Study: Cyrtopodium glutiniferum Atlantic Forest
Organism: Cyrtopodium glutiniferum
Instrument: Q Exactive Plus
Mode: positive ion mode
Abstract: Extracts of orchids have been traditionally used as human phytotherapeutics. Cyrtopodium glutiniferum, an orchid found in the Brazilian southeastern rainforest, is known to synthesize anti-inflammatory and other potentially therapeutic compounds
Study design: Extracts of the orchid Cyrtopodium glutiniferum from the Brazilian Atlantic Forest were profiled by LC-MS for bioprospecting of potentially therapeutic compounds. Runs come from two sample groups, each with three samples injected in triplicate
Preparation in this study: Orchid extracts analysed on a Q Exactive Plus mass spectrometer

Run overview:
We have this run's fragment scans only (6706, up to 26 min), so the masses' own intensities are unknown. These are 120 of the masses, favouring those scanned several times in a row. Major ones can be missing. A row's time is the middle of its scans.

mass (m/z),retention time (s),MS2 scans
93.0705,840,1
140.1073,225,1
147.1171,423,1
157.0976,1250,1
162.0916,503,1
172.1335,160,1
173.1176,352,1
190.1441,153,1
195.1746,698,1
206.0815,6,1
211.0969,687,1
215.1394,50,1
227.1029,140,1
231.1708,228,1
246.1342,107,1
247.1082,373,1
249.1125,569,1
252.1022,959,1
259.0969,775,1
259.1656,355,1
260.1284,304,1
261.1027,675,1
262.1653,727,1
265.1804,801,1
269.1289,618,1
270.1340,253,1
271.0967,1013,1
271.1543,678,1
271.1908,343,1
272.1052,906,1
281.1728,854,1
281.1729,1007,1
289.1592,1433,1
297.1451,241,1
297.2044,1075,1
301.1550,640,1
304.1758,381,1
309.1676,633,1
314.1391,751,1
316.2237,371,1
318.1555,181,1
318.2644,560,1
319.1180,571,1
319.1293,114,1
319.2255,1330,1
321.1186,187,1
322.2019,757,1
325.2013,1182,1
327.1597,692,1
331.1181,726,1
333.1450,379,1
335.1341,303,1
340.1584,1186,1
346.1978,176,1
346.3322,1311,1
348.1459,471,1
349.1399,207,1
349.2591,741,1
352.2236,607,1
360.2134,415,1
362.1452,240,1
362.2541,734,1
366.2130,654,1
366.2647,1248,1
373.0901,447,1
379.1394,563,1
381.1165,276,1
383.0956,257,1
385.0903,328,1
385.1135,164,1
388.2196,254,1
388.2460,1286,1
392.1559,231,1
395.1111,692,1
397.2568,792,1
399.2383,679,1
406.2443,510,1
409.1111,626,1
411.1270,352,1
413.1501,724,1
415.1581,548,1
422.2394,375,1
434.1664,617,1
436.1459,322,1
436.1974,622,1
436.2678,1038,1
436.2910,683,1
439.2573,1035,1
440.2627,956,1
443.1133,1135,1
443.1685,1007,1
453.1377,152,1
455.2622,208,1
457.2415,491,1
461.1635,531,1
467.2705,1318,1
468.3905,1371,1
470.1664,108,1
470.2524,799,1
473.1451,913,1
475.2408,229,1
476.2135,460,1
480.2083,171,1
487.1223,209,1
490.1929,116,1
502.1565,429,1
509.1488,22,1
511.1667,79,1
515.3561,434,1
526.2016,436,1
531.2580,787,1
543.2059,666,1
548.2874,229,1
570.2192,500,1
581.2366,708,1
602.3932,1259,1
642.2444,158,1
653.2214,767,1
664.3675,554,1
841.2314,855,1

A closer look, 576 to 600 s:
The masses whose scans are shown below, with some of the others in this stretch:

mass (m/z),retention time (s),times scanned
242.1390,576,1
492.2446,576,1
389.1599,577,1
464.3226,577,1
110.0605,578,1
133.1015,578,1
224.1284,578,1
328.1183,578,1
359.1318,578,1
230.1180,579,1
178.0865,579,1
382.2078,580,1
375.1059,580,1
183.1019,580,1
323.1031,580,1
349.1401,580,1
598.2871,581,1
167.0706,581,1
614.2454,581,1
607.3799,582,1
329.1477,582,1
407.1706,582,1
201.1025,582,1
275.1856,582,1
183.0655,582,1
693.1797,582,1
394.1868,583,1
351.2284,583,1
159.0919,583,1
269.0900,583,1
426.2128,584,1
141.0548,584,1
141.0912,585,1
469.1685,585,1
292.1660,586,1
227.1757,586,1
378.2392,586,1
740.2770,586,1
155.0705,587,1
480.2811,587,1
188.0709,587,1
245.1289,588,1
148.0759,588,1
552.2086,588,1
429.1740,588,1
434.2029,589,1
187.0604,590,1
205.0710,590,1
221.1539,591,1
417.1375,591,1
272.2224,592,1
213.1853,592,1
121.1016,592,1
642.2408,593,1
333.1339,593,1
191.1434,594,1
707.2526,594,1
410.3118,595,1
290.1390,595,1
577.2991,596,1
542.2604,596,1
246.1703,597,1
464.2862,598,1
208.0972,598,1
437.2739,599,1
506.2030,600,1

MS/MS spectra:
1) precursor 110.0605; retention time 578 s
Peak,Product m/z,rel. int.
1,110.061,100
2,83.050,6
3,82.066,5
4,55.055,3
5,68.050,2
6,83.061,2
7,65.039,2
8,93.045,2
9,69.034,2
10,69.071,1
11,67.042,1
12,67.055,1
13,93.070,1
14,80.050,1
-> Ion formula C6H8NO+; adduct and structure open.
Annotated peaks: 55.055: C4H7+ (loss of C2HNO); 65.039: C5H5+ (loss of CH3NO); 67.055: C5H7+ (loss of HNCO); 68.050: C4H6N+ (loss of C2H2O); 69.034: C4H5O+ (loss of C2H3N); 80.050: C5H6N+ (loss of CH2O); 82.066: C5H8N+ (loss of CO); 83.050: C5H7O+ (loss of HCN); 110.061: C6H8NO+ precursor

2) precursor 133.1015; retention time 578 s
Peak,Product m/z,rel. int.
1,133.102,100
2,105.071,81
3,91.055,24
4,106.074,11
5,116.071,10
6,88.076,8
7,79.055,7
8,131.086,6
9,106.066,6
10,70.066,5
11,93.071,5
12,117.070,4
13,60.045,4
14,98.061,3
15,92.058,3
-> Ion formula C10H13+; adduct and structure open. Class: Benzene and substituted derivatives. Possibly formed in the source.
Annotated peaks: 79.055: C6H7+ (loss of C4H6); 91.055: C7H7+ (loss of C3H6); 93.071: C7H9+ (loss of C3H4); 105.071: C8H9+ (loss of C2H4); 117.070: C9H9+ (loss of CH4); 133.102: C10H13+ precursor

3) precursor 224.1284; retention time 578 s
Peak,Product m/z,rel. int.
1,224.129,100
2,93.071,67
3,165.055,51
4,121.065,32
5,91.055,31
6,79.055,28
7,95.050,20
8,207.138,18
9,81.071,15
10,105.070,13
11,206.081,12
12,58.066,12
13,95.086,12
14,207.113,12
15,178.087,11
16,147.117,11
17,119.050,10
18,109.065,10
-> Ion formula C12H18NO3+; adduct and structure open.
Annotated peaks: 58.066: C3H8N+; 79.055: C6H7+; 81.071: C6H9+; 91.055: C7H7+; 93.071: C7H9+; 95.050: C6H7O+; 95.086: C7H11+; 105.070: C8H9+; 109.065: C7H9O+; 119.050: C8H7O+; 121.065: C8H9O+; 147.117: C11H15+ (loss of CH3NO3); 165.055: C9H9O3+ (loss of C3H9N); 178.087: C10H12NO2+ (loss of C2H6O); 224.129: C12H18NO3+ precursor

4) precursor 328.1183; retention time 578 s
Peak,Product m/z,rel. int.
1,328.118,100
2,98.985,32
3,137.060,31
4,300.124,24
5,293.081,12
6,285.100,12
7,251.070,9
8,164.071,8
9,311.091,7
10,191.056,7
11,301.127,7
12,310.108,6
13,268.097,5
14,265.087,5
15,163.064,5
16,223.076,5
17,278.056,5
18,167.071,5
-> Ion formula probably C18H18NO5+.
Annotated peaks: 137.060: C8H9O2+; 163.064: C9H9NO2+•; 164.071: C9H10NO2+; 167.071: C9H11O3+; 223.076: C15H11O2+; 265.087: C17H13O3+ (loss of CH5NO2); 293.081: C18H13O4+ (loss of H2O + NH3); 300.124: C17H18NO4+ (loss of CO); 310.108: C18H16NO4+ (loss of H2O); 328.118: C18H18NO5+ precursor

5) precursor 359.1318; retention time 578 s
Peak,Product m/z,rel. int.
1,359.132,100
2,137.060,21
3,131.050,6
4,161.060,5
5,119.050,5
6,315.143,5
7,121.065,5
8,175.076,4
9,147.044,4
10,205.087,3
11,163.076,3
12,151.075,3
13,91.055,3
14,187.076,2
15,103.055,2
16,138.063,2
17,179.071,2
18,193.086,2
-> Neutral losses: CO2 to 315.143. Fragments with one fitting formula: 131.050 C9H7O+, 121.065 C8H9O+, 103.055 C8H7+, 91.055 C7H7+. Ranked ion formulas (unconfirmed): C14H24NaO9+, score 0.43; C20H23O4S+, score 0.18.

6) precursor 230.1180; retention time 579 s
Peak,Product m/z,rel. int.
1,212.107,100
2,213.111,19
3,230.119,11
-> Likely formula C14H15NO2 ([M+H]+, ion C14H16NO2+).
Annotated peaks: 212.107: C14H14NO+ (loss of H2O); 230.119: C14H16NO2+ precursor
Structure candidates for C14H15NO2 [M+H]+, most likely first: 4-[(2-hydroxy-2-phenylethyl)amino]phenol, Oc1ccc(NCC(O)c2ccccc2)cc1 19%; not listed 81%

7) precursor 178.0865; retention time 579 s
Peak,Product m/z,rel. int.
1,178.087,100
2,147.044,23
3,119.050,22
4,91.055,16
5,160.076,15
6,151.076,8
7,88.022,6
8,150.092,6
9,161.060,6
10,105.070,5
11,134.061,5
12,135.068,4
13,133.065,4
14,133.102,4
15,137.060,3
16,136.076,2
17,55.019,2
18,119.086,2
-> Ion formula C10H12NO2+; adduct and structure open.
Annotated peaks: 55.019: C3H3O+; 91.055: C7H7+ (loss of C3H5NO2); 105.070: C8H9+ (loss of C2H3NO2); 119.050: C8H7O+ (loss of C2H5NO); 119.086: C9H11+ (loss of CHNO2); 133.065: C9H9O+ (loss of CH3NO); 134.061: C8H8NO+ (loss of C2H4O); 135.068: C8H9NO+•; 136.076: C8H10NO+ (loss of C2H2O); 137.060: C8H9O2+ (loss of C2H3N); 147.044: C9H7O2+ (loss of CH5N); 150.092: C9H12NO+ (loss of CO); 151.076: C9H11O2+ (loss of HCN); 160.076: C10H10NO+ (loss of H2O); 161.060: C10H9O2+ (loss of NH3); 178.087: C10H12NO2+ precursor

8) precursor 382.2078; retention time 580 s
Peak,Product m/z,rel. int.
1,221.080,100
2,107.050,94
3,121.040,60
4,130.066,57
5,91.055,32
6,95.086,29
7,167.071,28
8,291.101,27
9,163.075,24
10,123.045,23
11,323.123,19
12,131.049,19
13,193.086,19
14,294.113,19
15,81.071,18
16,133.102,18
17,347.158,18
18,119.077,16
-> Fragments with one fitting formula: 133.102 C10H13+, 130.066 C9H8N+, 123.045 C7H7O2+, 107.050 C7H7O+, 95.086 C7H11+, 91.055 C7H7+, 81.071 C6H9+. Possible markers: 130.066 (indole methylene), 91.055 (benzyl or tropylium).

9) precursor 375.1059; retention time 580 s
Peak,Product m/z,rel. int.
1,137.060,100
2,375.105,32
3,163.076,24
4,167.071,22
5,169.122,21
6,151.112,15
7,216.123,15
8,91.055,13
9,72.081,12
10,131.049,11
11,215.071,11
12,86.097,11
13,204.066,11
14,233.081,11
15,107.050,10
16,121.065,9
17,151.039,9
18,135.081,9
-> Fragments with one fitting formula: 167.071 C9H11O3+, 151.112 C10H15O+, 135.081 C9H11O+, 131.049 C9H7O+, 121.065 C8H9O+, 107.050 C7H7O+, 91.055 C7H7+, 86.097 C5H12N+, 72.081 C4H10N+.

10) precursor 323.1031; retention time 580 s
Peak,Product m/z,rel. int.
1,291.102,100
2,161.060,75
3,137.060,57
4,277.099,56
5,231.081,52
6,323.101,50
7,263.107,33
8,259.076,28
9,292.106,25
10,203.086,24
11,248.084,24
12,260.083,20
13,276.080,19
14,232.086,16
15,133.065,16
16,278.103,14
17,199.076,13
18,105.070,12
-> Likely formula C18H14N2O4 ([M+H]+, ion C18H15N2O4+). A better scan would help confirm this.
Annotated peaks: 105.070: C8H9+; 133.065: C9H9O+; 137.060: C8H9O2+; 161.060: C10H9O2+; 199.076: C13H11O2+; 203.086: C16H11+; 231.081: C17H11O+ (loss of CH4N2O3); 248.084: C17H12O2+•; 277.099: C17H13N2O2+ (loss of CH2O2); 323.101: C18H15N2O4+ precursor

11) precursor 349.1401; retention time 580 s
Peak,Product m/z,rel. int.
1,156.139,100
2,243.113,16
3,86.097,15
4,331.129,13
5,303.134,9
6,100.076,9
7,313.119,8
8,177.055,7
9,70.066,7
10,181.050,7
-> Likely formula C17H20N2O6 ([M+H]+, ion C17H21N2O6+).

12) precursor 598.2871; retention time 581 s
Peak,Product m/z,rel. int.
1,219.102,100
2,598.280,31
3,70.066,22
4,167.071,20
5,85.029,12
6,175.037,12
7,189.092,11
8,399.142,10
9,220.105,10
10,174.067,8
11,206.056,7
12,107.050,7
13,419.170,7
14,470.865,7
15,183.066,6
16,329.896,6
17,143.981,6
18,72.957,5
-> Fragments with one fitting formula: 167.071 C9H11O3+, 107.050 C7H7O+, 85.029 C4H5O2+, 70.066 C4H8N+. Possible markers: 70.066 (proline immonium).

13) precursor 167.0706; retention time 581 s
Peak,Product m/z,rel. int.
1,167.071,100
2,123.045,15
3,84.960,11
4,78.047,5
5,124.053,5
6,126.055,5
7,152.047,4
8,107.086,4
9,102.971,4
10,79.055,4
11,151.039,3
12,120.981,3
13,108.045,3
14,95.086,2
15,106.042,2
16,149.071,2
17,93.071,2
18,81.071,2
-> Ion formula C9H11O3+; adduct and structure open.
Annotated peaks: 78.047: C6H6+•; 79.055: C6H7+ (loss of C3H4O3); 81.071: C6H9+ (loss of C3H2O3); 93.071: C7H9+ (loss of C2H2O3); 95.086: C7H11+ (loss of C2O3); 106.042: C7H6O+•; 123.045: C7H7O2+ (loss of C2H4O); 124.053: C7H8O2+•; 151.039: C8H7O3+ (loss of CH4); 152.047: C8H8O3+•; 167.071: C9H11O3+ precursor

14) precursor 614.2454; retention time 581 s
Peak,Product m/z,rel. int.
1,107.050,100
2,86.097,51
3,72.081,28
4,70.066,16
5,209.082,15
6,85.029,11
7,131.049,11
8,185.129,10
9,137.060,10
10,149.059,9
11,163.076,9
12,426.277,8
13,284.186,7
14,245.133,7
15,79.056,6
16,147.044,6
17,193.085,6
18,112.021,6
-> Ion formula probably C28H40NO14+.
Annotated peaks: 79.056: C6H7+; 85.029: C4H5O2+; 107.050: C7H7O+; 131.049: C9H7O+; 137.060: C8H9O2+; 163.076: C10H11O2+; 209.082: C11H13O4+; 245.133: C19H17+; 284.186: C15H26NO4+

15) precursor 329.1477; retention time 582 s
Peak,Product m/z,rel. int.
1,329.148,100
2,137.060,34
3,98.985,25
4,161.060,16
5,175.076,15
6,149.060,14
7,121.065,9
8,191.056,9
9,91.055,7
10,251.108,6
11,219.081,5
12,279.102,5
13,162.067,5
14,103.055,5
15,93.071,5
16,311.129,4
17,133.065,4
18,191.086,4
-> Fragments with one fitting formula: 162.067 C8H8N3O+, 133.065 C9H9O+, 121.065 C8H9O+, 103.055 C8H7+, 93.071 C7H9+, 91.055 C7H7+. Possible markers: 91.055 (benzyl or tropylium).

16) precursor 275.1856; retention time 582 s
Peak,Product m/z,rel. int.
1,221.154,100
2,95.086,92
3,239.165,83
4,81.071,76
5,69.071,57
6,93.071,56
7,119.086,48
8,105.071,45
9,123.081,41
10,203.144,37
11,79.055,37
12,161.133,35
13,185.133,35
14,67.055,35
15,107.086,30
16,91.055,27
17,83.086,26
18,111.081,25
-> Likely formula C14H26O5 ([M+H]+, ion C14H27O5+).
Annotated peaks: 67.055: C5H7+; 69.071: C5H9+; 79.055: C6H7+; 81.071: C6H9+; 83.086: C6H11+; 91.055: C7H7+; 93.071: C7H9+; 95.086: C7H11+; 105.071: C8H9+; 107.086: C8H11+; 111.081: C7H11O+; 119.086: C9H11+; 123.081: C8H11O+; 161.133: C12H17+; 185.133: C14H17+; 203.144: C14H19O+; 221.154: C14H21O2+ (loss of 3 H2O); 239.165: C14H23O3+ (loss of 2 H2O)

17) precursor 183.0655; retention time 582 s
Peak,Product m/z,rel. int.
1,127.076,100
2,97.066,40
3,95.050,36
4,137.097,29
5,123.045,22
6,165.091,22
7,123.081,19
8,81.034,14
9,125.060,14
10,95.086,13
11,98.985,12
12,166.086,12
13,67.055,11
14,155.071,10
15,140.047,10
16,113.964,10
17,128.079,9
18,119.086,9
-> Likely formula C9H10O4 ([M+H]+, ion C9H11O4+).
Annotated peaks: 67.055: C5H7+; 81.034: C5H5O+; 95.050: C6H7O+ (loss of C3H4O3); 95.086: C7H11+ (loss of C2O4); 97.066: C6H9O+ (loss of C3H2O3); 123.045: C7H7O2+ (loss of C2H4O2); 125.060: C7H9O2+ (loss of C2H2O2); 127.076: C7H11O2+ (loss of C2O2); 140.047: C7H8O3+•; 155.071: C8H11O3+ (loss of CO)

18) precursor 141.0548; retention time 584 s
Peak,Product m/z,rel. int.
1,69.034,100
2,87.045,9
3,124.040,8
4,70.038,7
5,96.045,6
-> Ion formula C7H9O3+; adduct and structure open. Possibly formed in the source.
Annotated peaks: 69.034: C4H5O+ (loss of C3H4O2); 87.045: C4H7O2+ (loss of C3H2O)

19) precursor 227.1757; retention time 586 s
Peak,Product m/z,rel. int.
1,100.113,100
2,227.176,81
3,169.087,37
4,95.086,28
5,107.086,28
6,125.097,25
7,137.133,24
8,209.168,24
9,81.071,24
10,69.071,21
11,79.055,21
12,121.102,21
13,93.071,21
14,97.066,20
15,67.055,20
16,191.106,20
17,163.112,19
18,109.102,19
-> Ion formula probably C12H23N2O2+.
Annotated peaks: 67.055: C5H7+; 69.071: C5H9+; 79.055: C6H7+; 81.071: C6H9+; 93.071: C7H9+; 95.086: C7H11+; 97.066: C6H9O+; 100.113: C6H14N+; 107.086: C8H11+; 109.102: C8H13+; 121.102: C9H13+; 125.097: C8H13O+; 137.133: C10H17+ (loss of C2H6N2O2); 163.112: C11H15O+; 227.176: C12H23N2O2+ precursor

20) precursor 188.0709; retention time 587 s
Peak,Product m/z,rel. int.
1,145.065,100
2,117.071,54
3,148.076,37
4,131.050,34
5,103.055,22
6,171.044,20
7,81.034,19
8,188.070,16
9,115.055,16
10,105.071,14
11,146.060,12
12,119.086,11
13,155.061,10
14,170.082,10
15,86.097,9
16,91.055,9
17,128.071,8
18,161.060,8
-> Ion formula C11H10NO2+; adduct and structure open.
Annotated peaks: 81.034: C5H5O+; 91.055: C7H7+ (loss of C4H3NO2); 103.055: C8H7+ (loss of C3H3NO2); 105.071: C8H9+ (loss of C3HNO2); 115.055: C9H7+ (loss of C2H3NO2); 117.071: C9H9+ (loss of C2HNO2); 131.050: C9H7O+ (loss of C2H3NO); 145.065: C10H9O+ (loss of HNCO); 146.060: C9H8NO+ (loss of C2H2O); 161.060: C10H9O2+ (loss of HCN); 171.044: C11H7O2+ (loss of NH3); 188.070: C11H10NO2+ precursor

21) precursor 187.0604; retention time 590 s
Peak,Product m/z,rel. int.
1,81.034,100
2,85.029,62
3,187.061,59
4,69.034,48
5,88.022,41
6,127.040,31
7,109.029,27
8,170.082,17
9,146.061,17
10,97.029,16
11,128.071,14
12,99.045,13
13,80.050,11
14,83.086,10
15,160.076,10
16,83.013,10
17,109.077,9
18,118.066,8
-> Ion formula C8H11O5+; adduct and structure open.
Annotated peaks: 69.034: C4H5O+; 81.034: C5H5O+; 83.013: C4H3O2+; 85.029: C4H5O2+; 97.029: C5H5O2+ (loss of C3H6O3); 99.045: C5H7O2+ (loss of C3H4O3); 109.029: C6H5O2+ (loss of C2H6O3); 127.040: C6H7O3+ (loss of C2H4O2); 187.061: C8H11O5+ precursor
Structure candidates for C8H12O6 [M+H-H2O]+, most likely first: CC(=O)OC1C(O)C2COC(O2)C1O 13%; CC(=O)OC1C2OCC(O2)C(O)C1O 12%; not listed 75%

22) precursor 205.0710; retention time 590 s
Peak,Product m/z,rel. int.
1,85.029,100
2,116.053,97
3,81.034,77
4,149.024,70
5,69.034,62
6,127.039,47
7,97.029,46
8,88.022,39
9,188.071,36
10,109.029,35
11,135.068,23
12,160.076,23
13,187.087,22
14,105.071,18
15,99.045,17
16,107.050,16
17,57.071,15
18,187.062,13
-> Ion formula C8H13O6+; adduct and structure open.
Annotated peaks: 57.071: C4H9+; 69.034: C4H5O+; 81.034: C5H5O+; 85.029: C4H5O2+; 97.029: C5H5O2+; 99.045: C5H7O2+; 107.050: C7H7O+; 109.029: C6H5O2+; 127.039: C6H7O3+ (loss of C2H6O3); 187.062: C8H11O5+ (loss of H2O)

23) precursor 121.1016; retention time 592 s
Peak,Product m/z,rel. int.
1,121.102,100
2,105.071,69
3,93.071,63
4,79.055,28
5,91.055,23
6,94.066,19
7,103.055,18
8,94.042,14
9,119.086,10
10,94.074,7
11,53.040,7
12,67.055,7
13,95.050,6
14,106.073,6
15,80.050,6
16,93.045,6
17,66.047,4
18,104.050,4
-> Ion formula C9H13+; adduct and structure open. Class: Benzene and substituted derivatives.
Annotated peaks: 53.040: C4H5+ (loss of C5H8); 67.055: C5H7+ (loss of C4H6); 79.055: C6H7+ (loss of C3H6); 91.055: C7H7+ (loss of C2H6); 93.071: C7H9+ (loss of C2H4); 105.071: C8H9+ (loss of CH4); 121.102: C9H13+ precursor

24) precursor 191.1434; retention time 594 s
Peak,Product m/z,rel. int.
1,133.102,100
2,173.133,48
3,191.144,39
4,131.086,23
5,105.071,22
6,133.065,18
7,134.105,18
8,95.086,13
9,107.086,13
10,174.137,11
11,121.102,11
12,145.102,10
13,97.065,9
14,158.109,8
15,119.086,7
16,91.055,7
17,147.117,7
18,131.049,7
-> Ion formula C13H19O+; adduct and structure open.
Annotated peaks: 91.055: C7H7+; 95.086: C7H11+ (loss of C6H8O); 97.065: C6H9O+ (loss of C7H10); 105.071: C8H9+ (loss of C5H10O); 107.086: C8H11+ (loss of C5H8O); 119.086: C9H11+ (loss of C4H8O); 121.102: C9H13+ (loss of C4H6O); 131.086: C10H11+ (loss of C3H8O); 133.065: C9H9O+ (loss of C4H10); 133.102: C10H13+ (loss of C3H6O); 145.102: C11H13+ (loss of C2H6O); 147.117: C11H15+ (loss of C2H4O); 173.133: C13H17+ (loss of H2O); 191.144: C13H19O+ precursor

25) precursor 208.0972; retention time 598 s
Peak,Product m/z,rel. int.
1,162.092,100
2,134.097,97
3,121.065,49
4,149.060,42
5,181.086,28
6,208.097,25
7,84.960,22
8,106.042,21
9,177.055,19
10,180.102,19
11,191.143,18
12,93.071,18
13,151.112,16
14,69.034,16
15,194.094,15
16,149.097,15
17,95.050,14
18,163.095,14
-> Likely formula C11H13NO3 ([M+H]+, ion C11H14NO3+).
Annotated peaks: 69.034: C4H5O+; 93.071: C7H9+; 95.050: C6H7O+; 106.042: C7H6O+•; 121.065: C8H9O+ (loss of C3H5NO2); 134.097: C9H12N+ (loss of C2H2O3); 149.060: C9H9O2+ (loss of C2H5NO); 149.097: C10H13O+ (loss of CHNO2); 162.092: C10H12NO+ (loss of CH2O2); 177.055: C10H9O3+ (loss of CH5N); 180.102: C10H14NO2+ (loss of CO); 181.086: C10H13O3+ (loss of HCN); 208.097: C11H14NO3+ precursor
Structure candidates for C11H13NO3 [M+H]+, most likely first: CC(C)C1C(=O)OCc2ccc(C=O)n21 13%; not listed 87%

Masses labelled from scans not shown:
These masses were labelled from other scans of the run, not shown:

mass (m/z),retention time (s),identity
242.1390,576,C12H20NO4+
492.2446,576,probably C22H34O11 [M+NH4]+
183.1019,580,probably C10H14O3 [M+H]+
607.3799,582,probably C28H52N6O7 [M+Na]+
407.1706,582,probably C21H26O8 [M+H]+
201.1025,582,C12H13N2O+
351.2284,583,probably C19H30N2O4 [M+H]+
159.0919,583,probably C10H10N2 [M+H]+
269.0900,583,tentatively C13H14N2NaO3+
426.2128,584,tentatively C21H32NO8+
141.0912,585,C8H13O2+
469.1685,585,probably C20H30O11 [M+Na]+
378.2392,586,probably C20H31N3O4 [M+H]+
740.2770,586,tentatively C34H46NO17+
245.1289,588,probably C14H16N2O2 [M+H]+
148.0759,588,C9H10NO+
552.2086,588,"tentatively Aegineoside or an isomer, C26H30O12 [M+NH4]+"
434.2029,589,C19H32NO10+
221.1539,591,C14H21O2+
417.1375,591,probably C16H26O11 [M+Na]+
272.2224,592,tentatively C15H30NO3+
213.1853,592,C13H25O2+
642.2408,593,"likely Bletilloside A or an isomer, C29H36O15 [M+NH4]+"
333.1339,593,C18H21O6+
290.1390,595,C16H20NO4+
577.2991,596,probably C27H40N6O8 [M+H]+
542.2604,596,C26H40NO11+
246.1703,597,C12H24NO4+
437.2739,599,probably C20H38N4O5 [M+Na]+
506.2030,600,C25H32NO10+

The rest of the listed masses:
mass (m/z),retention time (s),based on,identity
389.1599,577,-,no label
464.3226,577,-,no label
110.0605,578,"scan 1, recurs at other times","C6H8NO+ (perhaps background, or a peak's tail)"
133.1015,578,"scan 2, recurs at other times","C10H13+ (perhaps background, or a peak's tail)"
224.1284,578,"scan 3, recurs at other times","C12H18NO3+ (perhaps background, or a peak's tail)"
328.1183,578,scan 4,tentatively C18H18NO5+
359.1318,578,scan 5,no label
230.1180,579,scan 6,probably C14H15NO2 [M+H]+
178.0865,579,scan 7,C10H12NO2+
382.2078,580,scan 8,no label
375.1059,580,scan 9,no label
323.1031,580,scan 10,probably C18H14N2O4 [M+H]+
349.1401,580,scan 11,probably C17H20N2O6 [M+H]+
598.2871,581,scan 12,no label
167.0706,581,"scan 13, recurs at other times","C9H11O3+ (perhaps background, or a peak's tail)"
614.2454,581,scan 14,tentatively C28H40NO14+
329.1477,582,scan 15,no label
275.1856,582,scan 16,probably C14H26O5 [M+H]+
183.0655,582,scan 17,probably C9H10O4 [M+H]+
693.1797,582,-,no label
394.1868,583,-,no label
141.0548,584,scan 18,C7H9O3+
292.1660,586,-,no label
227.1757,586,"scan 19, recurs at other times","tentatively C12H23N2O2+ (perhaps background, or a peak's tail)"
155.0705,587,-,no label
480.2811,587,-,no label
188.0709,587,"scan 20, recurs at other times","C11H10NO2+ (perhaps background, or a peak's tail)"
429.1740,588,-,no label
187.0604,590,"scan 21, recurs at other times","C8H11O5+ (perhaps background, or a peak's tail)"
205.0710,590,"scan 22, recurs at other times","C8H13O6+ (perhaps background, or a peak's tail)"
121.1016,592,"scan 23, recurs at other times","C9H13+ (perhaps background, or a peak's tail)"
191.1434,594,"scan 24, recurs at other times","C13H19O+ (perhaps background, or a peak's tail)"
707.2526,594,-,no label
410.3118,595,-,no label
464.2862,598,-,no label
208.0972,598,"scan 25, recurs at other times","probably C11H13NO3 [M+H]+ (perhaps background, or a peak's tail)"